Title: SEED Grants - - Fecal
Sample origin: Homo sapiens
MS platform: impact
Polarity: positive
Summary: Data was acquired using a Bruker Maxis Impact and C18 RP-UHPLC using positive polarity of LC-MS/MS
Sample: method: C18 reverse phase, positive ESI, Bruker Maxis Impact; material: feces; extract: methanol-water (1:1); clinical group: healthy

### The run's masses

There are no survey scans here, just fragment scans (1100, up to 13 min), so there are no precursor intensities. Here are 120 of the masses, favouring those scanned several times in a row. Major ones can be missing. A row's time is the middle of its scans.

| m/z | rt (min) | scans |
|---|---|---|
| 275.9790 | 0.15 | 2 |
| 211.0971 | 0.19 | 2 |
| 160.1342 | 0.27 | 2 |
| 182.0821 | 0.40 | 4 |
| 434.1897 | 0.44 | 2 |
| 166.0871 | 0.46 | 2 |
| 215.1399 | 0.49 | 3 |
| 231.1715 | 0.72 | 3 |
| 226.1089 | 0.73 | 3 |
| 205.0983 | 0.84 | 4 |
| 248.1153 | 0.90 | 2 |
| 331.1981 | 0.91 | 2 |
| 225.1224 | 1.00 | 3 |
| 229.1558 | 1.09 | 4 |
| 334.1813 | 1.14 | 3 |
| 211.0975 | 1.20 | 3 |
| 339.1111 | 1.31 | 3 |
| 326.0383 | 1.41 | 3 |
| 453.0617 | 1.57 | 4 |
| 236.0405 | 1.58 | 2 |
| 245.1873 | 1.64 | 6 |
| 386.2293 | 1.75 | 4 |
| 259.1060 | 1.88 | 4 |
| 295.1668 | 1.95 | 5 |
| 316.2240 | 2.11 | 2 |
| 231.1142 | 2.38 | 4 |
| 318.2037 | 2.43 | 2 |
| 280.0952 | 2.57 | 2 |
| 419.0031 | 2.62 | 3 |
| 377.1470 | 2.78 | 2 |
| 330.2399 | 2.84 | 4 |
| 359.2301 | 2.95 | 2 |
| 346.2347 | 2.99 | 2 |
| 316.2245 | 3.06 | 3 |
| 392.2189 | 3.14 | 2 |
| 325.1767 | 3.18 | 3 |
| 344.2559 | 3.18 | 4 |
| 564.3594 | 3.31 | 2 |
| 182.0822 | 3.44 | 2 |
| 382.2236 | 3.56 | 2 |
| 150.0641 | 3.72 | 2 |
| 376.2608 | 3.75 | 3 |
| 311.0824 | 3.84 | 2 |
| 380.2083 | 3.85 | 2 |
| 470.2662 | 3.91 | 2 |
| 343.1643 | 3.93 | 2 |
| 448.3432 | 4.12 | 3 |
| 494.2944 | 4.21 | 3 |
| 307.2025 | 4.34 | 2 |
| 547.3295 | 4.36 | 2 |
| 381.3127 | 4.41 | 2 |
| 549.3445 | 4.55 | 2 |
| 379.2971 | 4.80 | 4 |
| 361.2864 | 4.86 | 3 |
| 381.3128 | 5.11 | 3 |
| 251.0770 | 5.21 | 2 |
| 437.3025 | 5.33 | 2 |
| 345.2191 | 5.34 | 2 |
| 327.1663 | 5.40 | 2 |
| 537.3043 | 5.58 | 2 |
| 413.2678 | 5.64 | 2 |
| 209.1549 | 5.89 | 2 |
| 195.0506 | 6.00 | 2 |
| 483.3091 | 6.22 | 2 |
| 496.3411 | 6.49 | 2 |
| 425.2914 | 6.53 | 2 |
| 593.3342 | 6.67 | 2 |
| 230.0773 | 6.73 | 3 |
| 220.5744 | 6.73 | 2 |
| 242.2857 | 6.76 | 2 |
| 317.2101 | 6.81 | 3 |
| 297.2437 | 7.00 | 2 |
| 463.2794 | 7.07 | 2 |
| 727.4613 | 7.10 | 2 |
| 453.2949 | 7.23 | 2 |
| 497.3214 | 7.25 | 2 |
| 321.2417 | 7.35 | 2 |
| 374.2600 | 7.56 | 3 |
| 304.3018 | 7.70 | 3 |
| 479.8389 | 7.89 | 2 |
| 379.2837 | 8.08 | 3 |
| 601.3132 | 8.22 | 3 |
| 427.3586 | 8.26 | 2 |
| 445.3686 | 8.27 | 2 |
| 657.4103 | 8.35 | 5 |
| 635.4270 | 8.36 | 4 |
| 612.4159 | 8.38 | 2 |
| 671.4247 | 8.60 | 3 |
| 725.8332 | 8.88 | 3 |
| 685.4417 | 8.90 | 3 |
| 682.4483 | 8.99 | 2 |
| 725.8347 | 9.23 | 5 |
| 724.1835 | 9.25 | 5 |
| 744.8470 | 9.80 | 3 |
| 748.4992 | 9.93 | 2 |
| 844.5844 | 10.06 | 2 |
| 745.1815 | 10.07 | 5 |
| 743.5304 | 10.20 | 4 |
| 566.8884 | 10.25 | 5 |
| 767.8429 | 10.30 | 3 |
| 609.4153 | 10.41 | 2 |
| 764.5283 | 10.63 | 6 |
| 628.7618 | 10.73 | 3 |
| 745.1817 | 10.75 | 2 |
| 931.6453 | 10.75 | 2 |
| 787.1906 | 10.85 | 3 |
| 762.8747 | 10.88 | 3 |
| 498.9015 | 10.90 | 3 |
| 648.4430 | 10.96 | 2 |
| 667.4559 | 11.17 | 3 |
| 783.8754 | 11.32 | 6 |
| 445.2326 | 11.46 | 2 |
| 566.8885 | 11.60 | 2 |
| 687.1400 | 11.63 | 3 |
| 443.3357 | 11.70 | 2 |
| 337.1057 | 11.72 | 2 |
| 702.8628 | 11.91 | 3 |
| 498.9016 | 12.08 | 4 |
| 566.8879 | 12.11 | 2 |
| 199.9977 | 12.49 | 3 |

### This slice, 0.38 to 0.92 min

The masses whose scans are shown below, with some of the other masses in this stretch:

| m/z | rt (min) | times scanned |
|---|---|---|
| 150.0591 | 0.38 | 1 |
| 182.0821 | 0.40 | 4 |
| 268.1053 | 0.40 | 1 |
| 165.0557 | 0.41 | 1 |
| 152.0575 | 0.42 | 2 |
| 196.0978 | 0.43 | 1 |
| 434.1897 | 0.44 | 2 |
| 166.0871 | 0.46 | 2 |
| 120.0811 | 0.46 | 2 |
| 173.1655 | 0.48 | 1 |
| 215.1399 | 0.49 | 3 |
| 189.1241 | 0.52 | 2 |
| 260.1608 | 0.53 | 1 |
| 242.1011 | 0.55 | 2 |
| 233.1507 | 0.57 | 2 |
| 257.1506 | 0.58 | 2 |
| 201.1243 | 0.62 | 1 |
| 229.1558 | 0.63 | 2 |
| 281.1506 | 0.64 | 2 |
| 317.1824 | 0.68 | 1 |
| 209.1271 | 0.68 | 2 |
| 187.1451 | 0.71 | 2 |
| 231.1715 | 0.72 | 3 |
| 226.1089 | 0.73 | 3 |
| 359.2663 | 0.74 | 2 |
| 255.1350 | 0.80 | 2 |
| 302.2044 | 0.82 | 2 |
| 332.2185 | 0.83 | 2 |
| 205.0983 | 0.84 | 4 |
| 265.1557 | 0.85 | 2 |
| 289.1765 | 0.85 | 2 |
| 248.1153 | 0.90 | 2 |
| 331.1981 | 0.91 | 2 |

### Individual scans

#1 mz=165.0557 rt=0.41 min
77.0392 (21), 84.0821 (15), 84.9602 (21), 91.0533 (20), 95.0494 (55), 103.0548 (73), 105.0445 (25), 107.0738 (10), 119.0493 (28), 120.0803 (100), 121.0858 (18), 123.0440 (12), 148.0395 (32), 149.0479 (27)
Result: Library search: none. No confident formula. Precursor loses C2H2O to 123.0440, CH2O2 to 119.0493. Low-mass fragments fit 103.0548 C8H7+, 77.0392 C6H5+.

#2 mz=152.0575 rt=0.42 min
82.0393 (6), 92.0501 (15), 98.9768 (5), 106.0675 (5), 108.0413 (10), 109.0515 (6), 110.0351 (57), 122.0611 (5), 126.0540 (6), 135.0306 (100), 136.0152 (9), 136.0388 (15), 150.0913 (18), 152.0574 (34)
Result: The ion is C5H6N5O+. Confidence 1.00. Likely class: Imidazopyrimidines.
Assigned peaks:
- 82.0393: C3H4N3+ (C2H2N2O lost)
- 109.0515: C4H5N4+ (HNCO lost)
- 110.0351: C4H4N3O+ (CH2N2 lost)
- 135.0306: C5H3N4O+ (NH3 lost)
- 136.0388: C5H4N4O+•
- 152.0574: precursor

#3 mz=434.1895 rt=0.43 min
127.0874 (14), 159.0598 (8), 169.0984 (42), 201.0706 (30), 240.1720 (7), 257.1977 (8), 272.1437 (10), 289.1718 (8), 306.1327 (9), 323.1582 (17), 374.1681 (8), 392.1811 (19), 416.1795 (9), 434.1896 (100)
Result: C17H32N5O4S2+; most likely C17H31N5O4S2 as [M+H]+. No structure assigned. A better scan would help confirm this. Confidence 0.81.
Assigned peaks:
- 127.0874: C6H11N2O+
- 159.0598: C6H11N2OS+
- 169.0984: C8H13N2O2+
- 240.1720: C12H22N3O2+
- 257.1977: C12H25N4O2+
- 272.1437: C12H22N3O2S+
- 289.1718: C12H25N4O2S+
- 306.1327: C12H24N3O2S2+
- 323.1582: C12H27N4O2S2+
- 374.1681: C15H28N5O2S2+ (C2H4O2 lost)
- 392.1811: C15H30N5O3S2+ (C2H2O lost)
- 416.1795: C17H30N5O3S2+ (H2O lost)
- 434.1896: precursor

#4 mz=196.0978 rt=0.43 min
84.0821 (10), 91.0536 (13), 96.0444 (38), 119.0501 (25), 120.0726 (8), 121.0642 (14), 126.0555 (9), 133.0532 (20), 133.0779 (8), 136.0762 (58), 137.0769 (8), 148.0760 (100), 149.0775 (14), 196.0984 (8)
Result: C10H14NO3+; most likely C10H13NO3 as [M+H]+. No structure assigned. Confidence 0.90.
Assigned peaks:
- 84.0821: C5H10N+
- 91.0536: C7H7+
- 96.0444: C5H6NO+
- 119.0501: C8H7O+ (C2H7NO2 lost)
- 126.0555: C6H8NO2+ (C4H6O lost)
- 133.0532: C8H7NO+•
- 136.0762: C8H10NO+ (C2H4O2 lost)
- 148.0760: C9H10NO+ (CH4O2 lost)
- 196.0984: precursor

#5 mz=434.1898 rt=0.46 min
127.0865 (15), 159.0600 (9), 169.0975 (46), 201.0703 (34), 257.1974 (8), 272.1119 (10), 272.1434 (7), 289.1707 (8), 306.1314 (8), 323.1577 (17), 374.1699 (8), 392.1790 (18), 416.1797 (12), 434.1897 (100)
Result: C17H32N5O4S2+; most likely C17H31N5O4S2 as [M+H]+. No structure assigned. Confidence 0.84. Likely class: Carboxylic acids and derivatives.
Assigned peaks:
- 127.0865: C6H11N2O+
- 159.0600: C6H11N2OS+
- 169.0975: C8H13N2O2+
- 257.1974: C12H25N4O2+
- 272.1434: C12H22N3O2S+
- 289.1707: C12H25N4O2S+
- 306.1314: C12H24N3O2S2+
- 374.1699: C15H28N5O2S2+ (C2H4O2 lost)
- 392.1790: C15H30N5O3S2+ (C2H2O lost)
- 416.1797: C17H30N5O3S2+ (H2O lost)
- 434.1897: precursor

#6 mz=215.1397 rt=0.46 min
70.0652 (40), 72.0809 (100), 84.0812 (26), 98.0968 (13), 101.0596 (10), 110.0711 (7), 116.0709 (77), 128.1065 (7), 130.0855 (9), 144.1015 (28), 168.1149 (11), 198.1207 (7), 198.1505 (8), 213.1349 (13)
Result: C10H19N2O3+; most likely C10H18N2O3 as [M+H]+. No structure assigned. Confidence 0.98. Likely class: Carboxylic acids and derivatives.
Chance of each structure for C10H18N2O3 [M+H]+:
- Valylproline, CC(C)C(N)C(=O)N1CCCC1C(=O)O, p=18%
- not listed, p=82%
Assigned peaks:
- 70.0652: C4H8N+
- 72.0809: C4H10N+
- 84.0812: C5H10N+
- 98.0968: C6H12N+
- 101.0596: C5H9O2+
- 116.0709: C5H10NO2+ (C5H9NO lost)
- 144.1015: C7H14NO2+ (C3H5NO lost)

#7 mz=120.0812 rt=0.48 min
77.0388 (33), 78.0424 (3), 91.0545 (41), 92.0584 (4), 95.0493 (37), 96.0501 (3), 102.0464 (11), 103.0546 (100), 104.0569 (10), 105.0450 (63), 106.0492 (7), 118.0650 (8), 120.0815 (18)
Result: The ion is C8H10N+. Possibly formed in the source. Confidence 1.00.
Assigned peaks:
- 77.0388: C6H5+ (C2H5N lost)
- 91.0545: C7H7+ (CH3N lost)
- 102.0464: C8H6+•
- 103.0546: C8H7+ (NH3 lost)
- 120.0815: precursor

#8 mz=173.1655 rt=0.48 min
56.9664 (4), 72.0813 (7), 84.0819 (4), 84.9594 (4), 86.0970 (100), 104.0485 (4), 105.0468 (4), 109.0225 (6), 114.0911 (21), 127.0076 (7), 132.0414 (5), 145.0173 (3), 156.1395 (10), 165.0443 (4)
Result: C9H21N2O+; most likely C9H20N2O as [M+H]+. No structure assigned. A better scan would help confirm this. Confidence 0.82.
Assigned peaks:
- 72.0813: C4H10N+
- 84.0819: C5H10N+ (C4H11NO lost)
- 86.0970: C5H12N+ (C4H9NO lost)
- 114.0911: C6H12NO+ (C3H9N lost)
- 156.1395: C9H18NO+ (NH3 lost)

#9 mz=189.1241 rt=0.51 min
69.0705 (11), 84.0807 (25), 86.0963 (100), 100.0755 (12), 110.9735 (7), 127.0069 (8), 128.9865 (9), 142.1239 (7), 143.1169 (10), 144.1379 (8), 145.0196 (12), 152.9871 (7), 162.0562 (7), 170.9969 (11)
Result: C8H17N2O3+; most likely C8H16N2O3 as [M+H]+. No structure assigned. Confidence 0.99. Likely class: Carboxylic acids and derivatives.
Chance of each structure for C8H16N2O3 [M+H]+:
- Gly-Ile, CCC(C)C(NC(=O)CN)C(=O)O, p=10%
- not listed, p=90%
Assigned peaks:
- 69.0705: C5H9+
- 84.0807: C5H10N+
- 86.0963: C5H12N+
- 100.0755: C5H10NO+ (C3H7NO2 lost)

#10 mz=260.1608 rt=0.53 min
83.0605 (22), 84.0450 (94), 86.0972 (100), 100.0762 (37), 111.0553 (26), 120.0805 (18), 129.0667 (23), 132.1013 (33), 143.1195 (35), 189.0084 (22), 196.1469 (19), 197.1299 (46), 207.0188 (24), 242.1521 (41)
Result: C11H22N3O4+; most likely C11H21N3O4 as [M+H]+. No structure assigned. A better scan would help confirm this. Confidence 0.76.
Assigned peaks:
- 83.0605: C4H7N2+
- 84.0450: C4H6NO+
- 86.0972: C5H12N+
- 100.0762: C5H10NO+
- 111.0553: C5H7N2O+
- 120.0805: C8H10N+
- 129.0667: C5H9N2O2+
- 143.1195: C7H15N2O+
- 196.1469: C10H18N3O+ (CH2O2 + H2O lost)
- 197.1299: C10H17N2O2+ (CH5NO2 lost)
- 242.1521: C11H20N3O3+ (H2O lost)

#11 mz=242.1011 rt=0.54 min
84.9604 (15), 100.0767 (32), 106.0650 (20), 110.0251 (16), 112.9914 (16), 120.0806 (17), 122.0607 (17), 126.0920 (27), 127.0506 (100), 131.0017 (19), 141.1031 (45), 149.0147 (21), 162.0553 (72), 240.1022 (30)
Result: The ion is C9H17NNaO5+. This ion alone may not settle the call.

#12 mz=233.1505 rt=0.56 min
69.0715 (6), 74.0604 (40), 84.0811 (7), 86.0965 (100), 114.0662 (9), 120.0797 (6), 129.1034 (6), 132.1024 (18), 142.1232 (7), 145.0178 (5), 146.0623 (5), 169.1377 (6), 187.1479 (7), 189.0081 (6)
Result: C10H21N2O4+; most likely C10H20N2O4 as [M+H]+. No structure assigned. Confidence 0.95. Likely class: Carboxylic acids and derivatives.
Chance of each structure for C10H20N2O4 [M+H]+:
- Thr-Ile, CCC(C)C(NC(=O)C(N)C(C)O)C(=O)O, p=18%
- Threonylleucine, CC(C)CC(NC(=O)C(N)C(C)O)C(=O)O, p=6%
- not listed, p=76%
Assigned peaks:
- 74.0604: C3H8NO+
- 84.0811: C5H10N+
- 86.0965: C5H12N+
- 129.1034: C6H13N2O+
- 132.1024: C6H14NO2+
- 142.1232: C8H16NO+ (C2H5NO3 lost)

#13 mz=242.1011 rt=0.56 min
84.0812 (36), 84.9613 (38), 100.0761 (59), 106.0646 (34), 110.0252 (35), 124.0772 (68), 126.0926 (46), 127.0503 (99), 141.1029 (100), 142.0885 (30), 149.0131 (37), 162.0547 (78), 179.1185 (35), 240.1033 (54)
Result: The ion is C9H17NNaO5+. This ion alone may not settle the call.

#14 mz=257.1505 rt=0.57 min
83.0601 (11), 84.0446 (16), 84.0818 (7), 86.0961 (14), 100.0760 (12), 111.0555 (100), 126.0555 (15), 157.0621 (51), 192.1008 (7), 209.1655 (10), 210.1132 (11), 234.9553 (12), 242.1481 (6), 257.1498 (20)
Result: Ion formula probably C10H22N2NaO4+. This spectrum alone may not be enough to confirm it. Confidence 0.64.
Chance of each structure for C5H11NO2 [2M+Na]+:
- VALINE, CC(C)C(N)C(=O)O, p=9%
- Norvaline, CCCC(N)C(=O)O, p=3%
- not listed, p=88%
Assigned peaks:
- 83.0601: C4H7N2+
- 84.0446: C4H6NO+
- 84.0818: C5H10N+
- 86.0961: C5H12N+
- 100.0760: C5H10NO+
- 111.0555: C5H7N2O+
- 126.0555: C6H8NO2+
- 257.1498: precursor

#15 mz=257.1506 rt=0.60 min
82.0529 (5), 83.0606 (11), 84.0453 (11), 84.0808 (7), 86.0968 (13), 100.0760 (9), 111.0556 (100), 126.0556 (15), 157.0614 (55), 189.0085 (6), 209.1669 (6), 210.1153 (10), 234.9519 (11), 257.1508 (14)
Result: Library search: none. No confident formula. Low-mass fragments fit 157.0614 C6H9N2O3+, 111.0556 C5H7N2O+, 86.0968 C5H12N+, 84.0808 C5H10N+, 84.0453 C4H6NO+, 83.0606 C4H7N2+.

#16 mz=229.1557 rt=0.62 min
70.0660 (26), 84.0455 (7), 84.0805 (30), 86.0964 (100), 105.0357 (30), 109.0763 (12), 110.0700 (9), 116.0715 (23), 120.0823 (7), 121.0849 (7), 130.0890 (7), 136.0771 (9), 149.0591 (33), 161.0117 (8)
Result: C11H21N2O3+; most likely C11H20N2O3 as [M+H]+. No structure assigned. Confidence 0.72. Likely class: Carboxylic acids and derivatives.
Assigned peaks:
- 70.0660: C4H8N+
- 84.0455: C4H6NO+
- 84.0805: C5H10N+
- 86.0964: C5H12N+
- 109.0763: C6H9N2+
- 116.0715: C5H10NO2+
- 120.0823: C8H10N+
- 136.0771: C8H10NO+

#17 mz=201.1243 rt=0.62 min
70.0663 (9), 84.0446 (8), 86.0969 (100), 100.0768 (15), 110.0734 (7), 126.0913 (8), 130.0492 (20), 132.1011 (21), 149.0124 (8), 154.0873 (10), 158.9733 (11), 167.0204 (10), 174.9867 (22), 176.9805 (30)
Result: C9H17N2O3+; most likely C9H16N2O3 as [M+H]+. No structure assigned. Confidence 0.78.
Assigned peaks:
- 70.0663: C4H8N+
- 84.0446: C4H6NO+
- 86.0969: C5H12N+
- 100.0768: C5H10NO+
- 126.0913: C7H12NO+ (C2H5NO2 lost)
- 154.0873: C8H12NO2+ (CH5NO lost)

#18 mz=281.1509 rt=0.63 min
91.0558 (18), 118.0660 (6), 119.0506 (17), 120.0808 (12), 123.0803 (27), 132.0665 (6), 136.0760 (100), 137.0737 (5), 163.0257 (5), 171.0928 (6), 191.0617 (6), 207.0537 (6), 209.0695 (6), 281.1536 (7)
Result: Tentatively Tyrosyl-Valine, CC(C)C(NC(=O)C(N)Cc1ccc(O)cc1)C(=O)O or a related isomer (C14H20N2O4, [M+H]+). Confidence 0.50. Likely class: Carboxylic acids and derivatives.
Assigned peaks:
- 91.0558: C7H7+
- 118.0660: C8H8N+
- 119.0506: C8H7O+
- 120.0808: C8H10N+
- 123.0803: C8H11O+
- 132.0665: C5H10NO3+
- 136.0760: C8H10NO+
- 171.0928: C11H11N2+
- 281.1536: precursor

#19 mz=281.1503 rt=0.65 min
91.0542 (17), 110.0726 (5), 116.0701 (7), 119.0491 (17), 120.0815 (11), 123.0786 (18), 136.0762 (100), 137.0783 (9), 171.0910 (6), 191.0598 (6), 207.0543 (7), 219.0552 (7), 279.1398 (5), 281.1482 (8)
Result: Tentatively Tyrosyl-Valine, CC(C)C(NC(=O)C(N)Cc1ccc(O)cc1)C(=O)O or a related isomer (C14H20N2O4, [M+H]+). Confidence 0.51. Likely class: Carboxylic acids and derivatives.
Assigned peaks:
- 91.0542: C7H7+
- 116.0701: C5H10NO2+
- 119.0491: C8H7O+
- 120.0815: C8H10N+
- 136.0762: C8H10NO+
- 281.1482: precursor

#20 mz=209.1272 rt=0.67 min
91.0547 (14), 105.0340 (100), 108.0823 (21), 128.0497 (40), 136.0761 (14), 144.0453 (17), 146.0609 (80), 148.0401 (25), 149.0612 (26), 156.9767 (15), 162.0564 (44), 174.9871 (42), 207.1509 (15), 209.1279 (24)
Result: Ion formula probably C11H17N2O2+. Confidence 0.88.
Assigned peaks:
- 91.0547: C7H7+
- 105.0340: C7H5O+
- 108.0823: C7H10N+
- 128.0497: C9H6N+
- 136.0761: C8H10NO+ (C3H7NO lost)
- 146.0609: C9H8NO+
- 149.0612: C9H9O2+ (C2H8N2 lost)
- 209.1279: precursor

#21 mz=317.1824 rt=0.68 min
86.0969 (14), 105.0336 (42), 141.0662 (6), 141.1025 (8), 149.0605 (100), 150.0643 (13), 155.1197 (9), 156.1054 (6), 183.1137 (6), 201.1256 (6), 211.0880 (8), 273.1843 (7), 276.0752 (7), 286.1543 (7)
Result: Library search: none. No confident formula. Low-mass fragments fit 155.1197 C8H15N2O+, 141.0662 C6H9N2O2+, 86.0969 C5H12N+.

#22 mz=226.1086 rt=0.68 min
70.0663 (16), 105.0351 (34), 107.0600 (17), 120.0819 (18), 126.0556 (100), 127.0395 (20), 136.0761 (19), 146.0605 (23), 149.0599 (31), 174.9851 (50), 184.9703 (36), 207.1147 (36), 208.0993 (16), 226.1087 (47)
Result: C11H16NO4+; most likely C11H15NO4 as [M+H]+. No structure assigned. Confidence 0.78.
Assigned peaks:
- 70.0663: C4H8N+
- 105.0351: C7H5O+
- 120.0819: C8H10N+
- 126.0556: C6H8NO2+
- 127.0395: C6H7O3+ (C5H9NO lost)
- 136.0761: C8H10NO+ (C3H6O3 lost)
- 146.0605: C9H8NO+
- 149.0599: C9H9O2+ (C2H7NO2 lost)
- 208.0993: C11H14NO3+ (H2O lost)
- 226.1087: precursor

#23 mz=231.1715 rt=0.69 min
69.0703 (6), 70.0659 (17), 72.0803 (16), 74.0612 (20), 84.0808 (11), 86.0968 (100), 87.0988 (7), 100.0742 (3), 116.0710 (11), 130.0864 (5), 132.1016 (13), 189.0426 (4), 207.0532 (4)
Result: Tentatively H-Ile-Val-OH, CCC(C)C(N)C(=O)NC(C(=O)O)C(C)C or a related isomer (C11H22N2O3, [M+H]+). Confidence 0.56. Likely class: Carboxylic acids and derivatives.
Chance of each structure for C11H22N2O3 [M+H]+:
- H-Ile-Val-OH, CCC(C)C(N)C(=O)NC(C(=O)O)C(C)C, p=11%
- Leucylvaline, CC(C)CC(N)C(=O)NC(C(=O)O)C(C)C, p=9%
- not listed, p=80%
Assigned peaks:
- 69.0703: C5H9+
- 70.0659: C4H8N+
- 72.0803: C4H10N+
- 74.0612: C3H8NO+
- 84.0808: C5H10N+
- 86.0968: C5H12N+
- 116.0710: C5H10NO2+
- 130.0864: C6H12NO2+
- 132.1016: C6H14NO2+ (C5H9NO lost)

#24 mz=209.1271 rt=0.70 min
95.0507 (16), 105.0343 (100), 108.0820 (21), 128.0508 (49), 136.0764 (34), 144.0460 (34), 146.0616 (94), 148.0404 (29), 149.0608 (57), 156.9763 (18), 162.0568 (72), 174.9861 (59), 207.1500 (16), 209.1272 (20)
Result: Ion formula probably C11H17N2O2+. Confidence 0.88.
Assigned peaks:
- 95.0507: C6H7O+
- 105.0343: C7H5O+
- 108.0820: C7H10N+
- 128.0508: C9H6N+
- 136.0764: C8H10NO+ (C3H7NO lost)
- 146.0616: C9H8NO+
- 149.0608: C9H9O2+ (C2H8N2 lost)
- 209.1272: precursor

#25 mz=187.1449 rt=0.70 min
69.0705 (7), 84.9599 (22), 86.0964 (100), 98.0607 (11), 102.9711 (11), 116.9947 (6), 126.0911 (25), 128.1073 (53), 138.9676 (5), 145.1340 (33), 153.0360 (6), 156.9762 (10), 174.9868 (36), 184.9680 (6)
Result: Best structure, with high confidence: N-(5-acetamidopentyl)acetamide, CC(=O)NCCCCCNC(C)=O (C9H18N2O2, [M+H]+). Confidence 0.93. Likely class: Carboxylic acids and derivatives. A better scan would help confirm this.
Chance of each structure for C9H18N2O2 [M+H]+:
- N-(5-acetamidopentyl)acetamide, CC(=O)NCCCCCNC(C)=O, p=93%
- not listed, p=7%
Assigned peaks:
- 69.0705: C5H9+
- 86.0964: C5H12N+
- 98.0607: C5H8NO+ (C4H11NO lost)
- 126.0911: C7H12NO+ (C2H7NO lost)
- 128.1073: C7H14NO+ from *CCCCCNC(C)=O
- 145.1340: C7H17N2O+ (C2H2O lost)

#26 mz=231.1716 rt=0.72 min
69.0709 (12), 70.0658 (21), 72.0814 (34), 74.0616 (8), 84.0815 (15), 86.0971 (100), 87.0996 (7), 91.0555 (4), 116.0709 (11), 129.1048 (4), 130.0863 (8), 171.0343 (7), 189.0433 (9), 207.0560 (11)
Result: Tentatively H-Ile-Val-OH, CCC(C)C(N)C(=O)NC(C(=O)O)C(C)C or a related isomer (C11H22N2O3, [M+H]+). Confidence 0.56. Likely class: Carboxylic acids and derivatives.
Chance of each structure for C11H22N2O3 [M+H]+:
- H-Ile-Val-OH, CCC(C)C(N)C(=O)NC(C(=O)O)C(C)C, p=11%
- Leucylvaline, CC(C)CC(N)C(=O)NC(C(=O)O)C(C)C, p=9%
- not listed, p=80%
Assigned peaks:
- 69.0709: C5H9+
- 70.0658: C4H8N+
- 72.0814: C4H10N+
- 74.0616: C3H8NO+
- 84.0815: C5H10N+
- 86.0971: C5H12N+
- 91.0555: C7H7+
- 116.0709: C5H10NO2+
- 130.0863: C6H12NO2+

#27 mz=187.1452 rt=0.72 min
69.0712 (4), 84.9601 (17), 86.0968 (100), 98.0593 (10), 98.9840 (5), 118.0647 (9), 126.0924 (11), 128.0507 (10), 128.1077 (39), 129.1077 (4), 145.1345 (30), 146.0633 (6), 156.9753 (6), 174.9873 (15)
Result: [M+H]+ of C9H18N2O2; best candidate, uncertain: N-(5-acetamidopentyl)acetamide, CC(=O)NCCCCCNC(C)=O. Confidence 0.61. Likely class: Carboxylic acids and derivatives. A better scan would help confirm this.
Chance of each structure for C9H18N2O2 [M+H]+:
- N-(5-acetamidopentyl)acetamide, CC(=O)NCCCCCNC(C)=O, p=61%
- not listed, p=39%
Assigned peaks:
- 69.0712: C5H9+
- 86.0968: C5H12N+
- 126.0924: C7H12NO+ (C2H7NO lost)
- 128.1077: C7H14NO+ (C2H5NO lost)
- 145.1345: C7H17N2O+ (C2H2O lost)

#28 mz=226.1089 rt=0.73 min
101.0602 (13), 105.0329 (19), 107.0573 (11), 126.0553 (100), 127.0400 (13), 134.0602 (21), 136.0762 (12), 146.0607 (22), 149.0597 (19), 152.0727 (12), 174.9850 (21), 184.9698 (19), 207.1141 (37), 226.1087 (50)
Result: C11H16NO4+; most likely C11H15NO4 as [M+H]+. No structure assigned. Confidence 0.77.
Assigned peaks:
- 101.0602: C5H9O2+
- 105.0329: C7H5O+
- 126.0553: C6H8NO2+
- 127.0400: C6H7O3+ (C5H9NO lost)
- 134.0602: C8H8NO+ (C3H8O3 lost)
- 136.0762: C8H10NO+ (C3H6O3 lost)
- 146.0607: C9H8NO+
- 149.0597: C9H9O2+ (C2H7NO2 lost)
- 226.1087: precursor

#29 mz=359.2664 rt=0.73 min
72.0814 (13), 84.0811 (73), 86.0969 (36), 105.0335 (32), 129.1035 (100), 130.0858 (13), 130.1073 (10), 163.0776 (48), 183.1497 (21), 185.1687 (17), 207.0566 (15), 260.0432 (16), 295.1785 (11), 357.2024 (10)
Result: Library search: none. No confident formula. Low-mass fragments fit 129.1035 C6H13N2O+, 86.0969 C5H12N+, 84.0811 C5H10N+, 72.0814 C4H10N+.

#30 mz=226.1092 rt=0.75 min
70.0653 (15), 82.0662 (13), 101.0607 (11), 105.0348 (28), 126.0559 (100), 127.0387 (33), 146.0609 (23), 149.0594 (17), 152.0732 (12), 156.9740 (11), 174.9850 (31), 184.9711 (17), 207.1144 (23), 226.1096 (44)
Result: Ion formula probably C11H16NO4+. Confidence 0.57.
Assigned peaks:
- 70.0653: C4H8N+
- 82.0662: C5H8N+
- 101.0607: C5H9O2+
- 105.0348: C7H5O+
- 126.0559: C6H8NO2+
- 127.0387: C6H7O3+ (C5H9NO lost)
- 146.0609: C9H8NO+
- 149.0594: C9H9O2+ (C2H7NO2 lost)
- 226.1096: precursor

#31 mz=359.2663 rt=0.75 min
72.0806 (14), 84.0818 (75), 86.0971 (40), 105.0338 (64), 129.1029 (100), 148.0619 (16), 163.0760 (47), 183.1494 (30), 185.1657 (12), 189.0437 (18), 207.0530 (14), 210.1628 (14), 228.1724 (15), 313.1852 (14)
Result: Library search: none. Ranked ion formulas (unconfirmed): C17H35N4O4+ 0.18. Low-mass fragments fit 86.0971 C5H12N+, 84.0818 C5H10N+, 72.0806 C4H10N+.

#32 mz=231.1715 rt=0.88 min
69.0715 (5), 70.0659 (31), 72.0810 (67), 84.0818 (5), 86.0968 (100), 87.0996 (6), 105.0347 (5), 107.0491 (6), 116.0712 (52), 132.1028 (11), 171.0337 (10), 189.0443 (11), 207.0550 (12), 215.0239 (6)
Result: Tentatively H-Ile-Val-OH, CCC(C)C(N)C(=O)NC(C(=O)O)C(C)C or a related isomer (C11H22N2O3, [M+H]+). Confidence 0.57. Likely class: Carboxylic acids and derivatives.
Chance of each structure for C11H22N2O3 [M+H]+:
- H-Ile-Val-OH, CCC(C)C(N)C(=O)NC(C(=O)O)C(C)C, p=11%
- Leucylvaline, CC(C)CC(N)C(=O)NC(C(=O)O)C(C)C, p=9%
- not listed, p=80%
Assigned peaks:
- 70.0659: C4H8N+
- 72.0810: C4H10N+
- 84.0818: C5H10N+
- 86.0968: C5H12N+
- 105.0347: C7H5O+
- 107.0491: C7H7O+
- 116.0712: C5H10NO2+
- 132.1028: C6H14NO2+ (C5H9NO lost)

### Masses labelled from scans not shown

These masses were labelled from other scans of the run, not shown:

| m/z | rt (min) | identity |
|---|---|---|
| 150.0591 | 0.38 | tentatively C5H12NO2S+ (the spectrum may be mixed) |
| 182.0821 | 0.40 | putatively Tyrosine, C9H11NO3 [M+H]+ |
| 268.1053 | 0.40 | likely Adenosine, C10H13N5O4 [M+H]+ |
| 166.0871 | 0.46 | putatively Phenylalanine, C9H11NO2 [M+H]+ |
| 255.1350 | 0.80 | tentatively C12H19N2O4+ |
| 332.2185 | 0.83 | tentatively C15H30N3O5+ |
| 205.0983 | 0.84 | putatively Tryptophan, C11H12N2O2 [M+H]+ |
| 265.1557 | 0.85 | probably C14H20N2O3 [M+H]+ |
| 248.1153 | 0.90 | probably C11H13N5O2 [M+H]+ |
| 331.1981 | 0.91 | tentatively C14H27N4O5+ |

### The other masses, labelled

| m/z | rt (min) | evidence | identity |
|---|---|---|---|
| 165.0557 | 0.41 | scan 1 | unlabelled |
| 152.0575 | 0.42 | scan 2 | C5H6N5O+ |
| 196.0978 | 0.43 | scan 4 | probably C10H13NO3 [M+H]+ |
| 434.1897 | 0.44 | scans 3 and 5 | probably C17H31N5O4S2 [M+H]+ |
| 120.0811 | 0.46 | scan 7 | C8H10N+ |
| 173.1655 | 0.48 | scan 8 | probably C9H20N2O [M+H]+ |
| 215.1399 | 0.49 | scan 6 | probably C10H18N2O3 [M+H]+ |
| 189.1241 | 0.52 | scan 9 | probably C8H16N2O3 [M+H]+ |
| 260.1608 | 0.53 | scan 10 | probably C11H21N3O4 [M+H]+ |
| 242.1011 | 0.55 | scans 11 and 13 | probably C9H17NNaO5+ |
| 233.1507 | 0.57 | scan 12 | probably C10H20N2O4 [M+H]+ |
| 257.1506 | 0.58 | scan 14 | tentatively C10H22N2NaO4+ |
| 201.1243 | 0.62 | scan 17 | probably C9H16N2O3 [M+H]+ |
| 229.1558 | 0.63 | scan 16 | probably C11H20N2O3 [M+H]+ |
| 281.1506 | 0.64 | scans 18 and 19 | tentatively Tyrosyl-Valine or an isomer, C14H20N2O4 [M+H]+ |
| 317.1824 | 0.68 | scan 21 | unlabelled |
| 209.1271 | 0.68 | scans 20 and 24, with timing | tentatively C11H17N2O2+, though it may just be [M+Na]+ of the molecule that gives 187.1451 (likely N-(5-acetamidopentyl)acetamide) |
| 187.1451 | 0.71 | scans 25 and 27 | likely N-(5-acetamidopentyl)acetamide, C9H18N2O2 [M+H]+ |
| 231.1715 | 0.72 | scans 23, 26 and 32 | tentatively H-Ile-Val-OH or an isomer, C11H22N2O3 [M+H]+ |
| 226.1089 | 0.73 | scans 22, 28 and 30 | probably C11H15NO4 [M+H]+ |
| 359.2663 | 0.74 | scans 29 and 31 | unlabelled |
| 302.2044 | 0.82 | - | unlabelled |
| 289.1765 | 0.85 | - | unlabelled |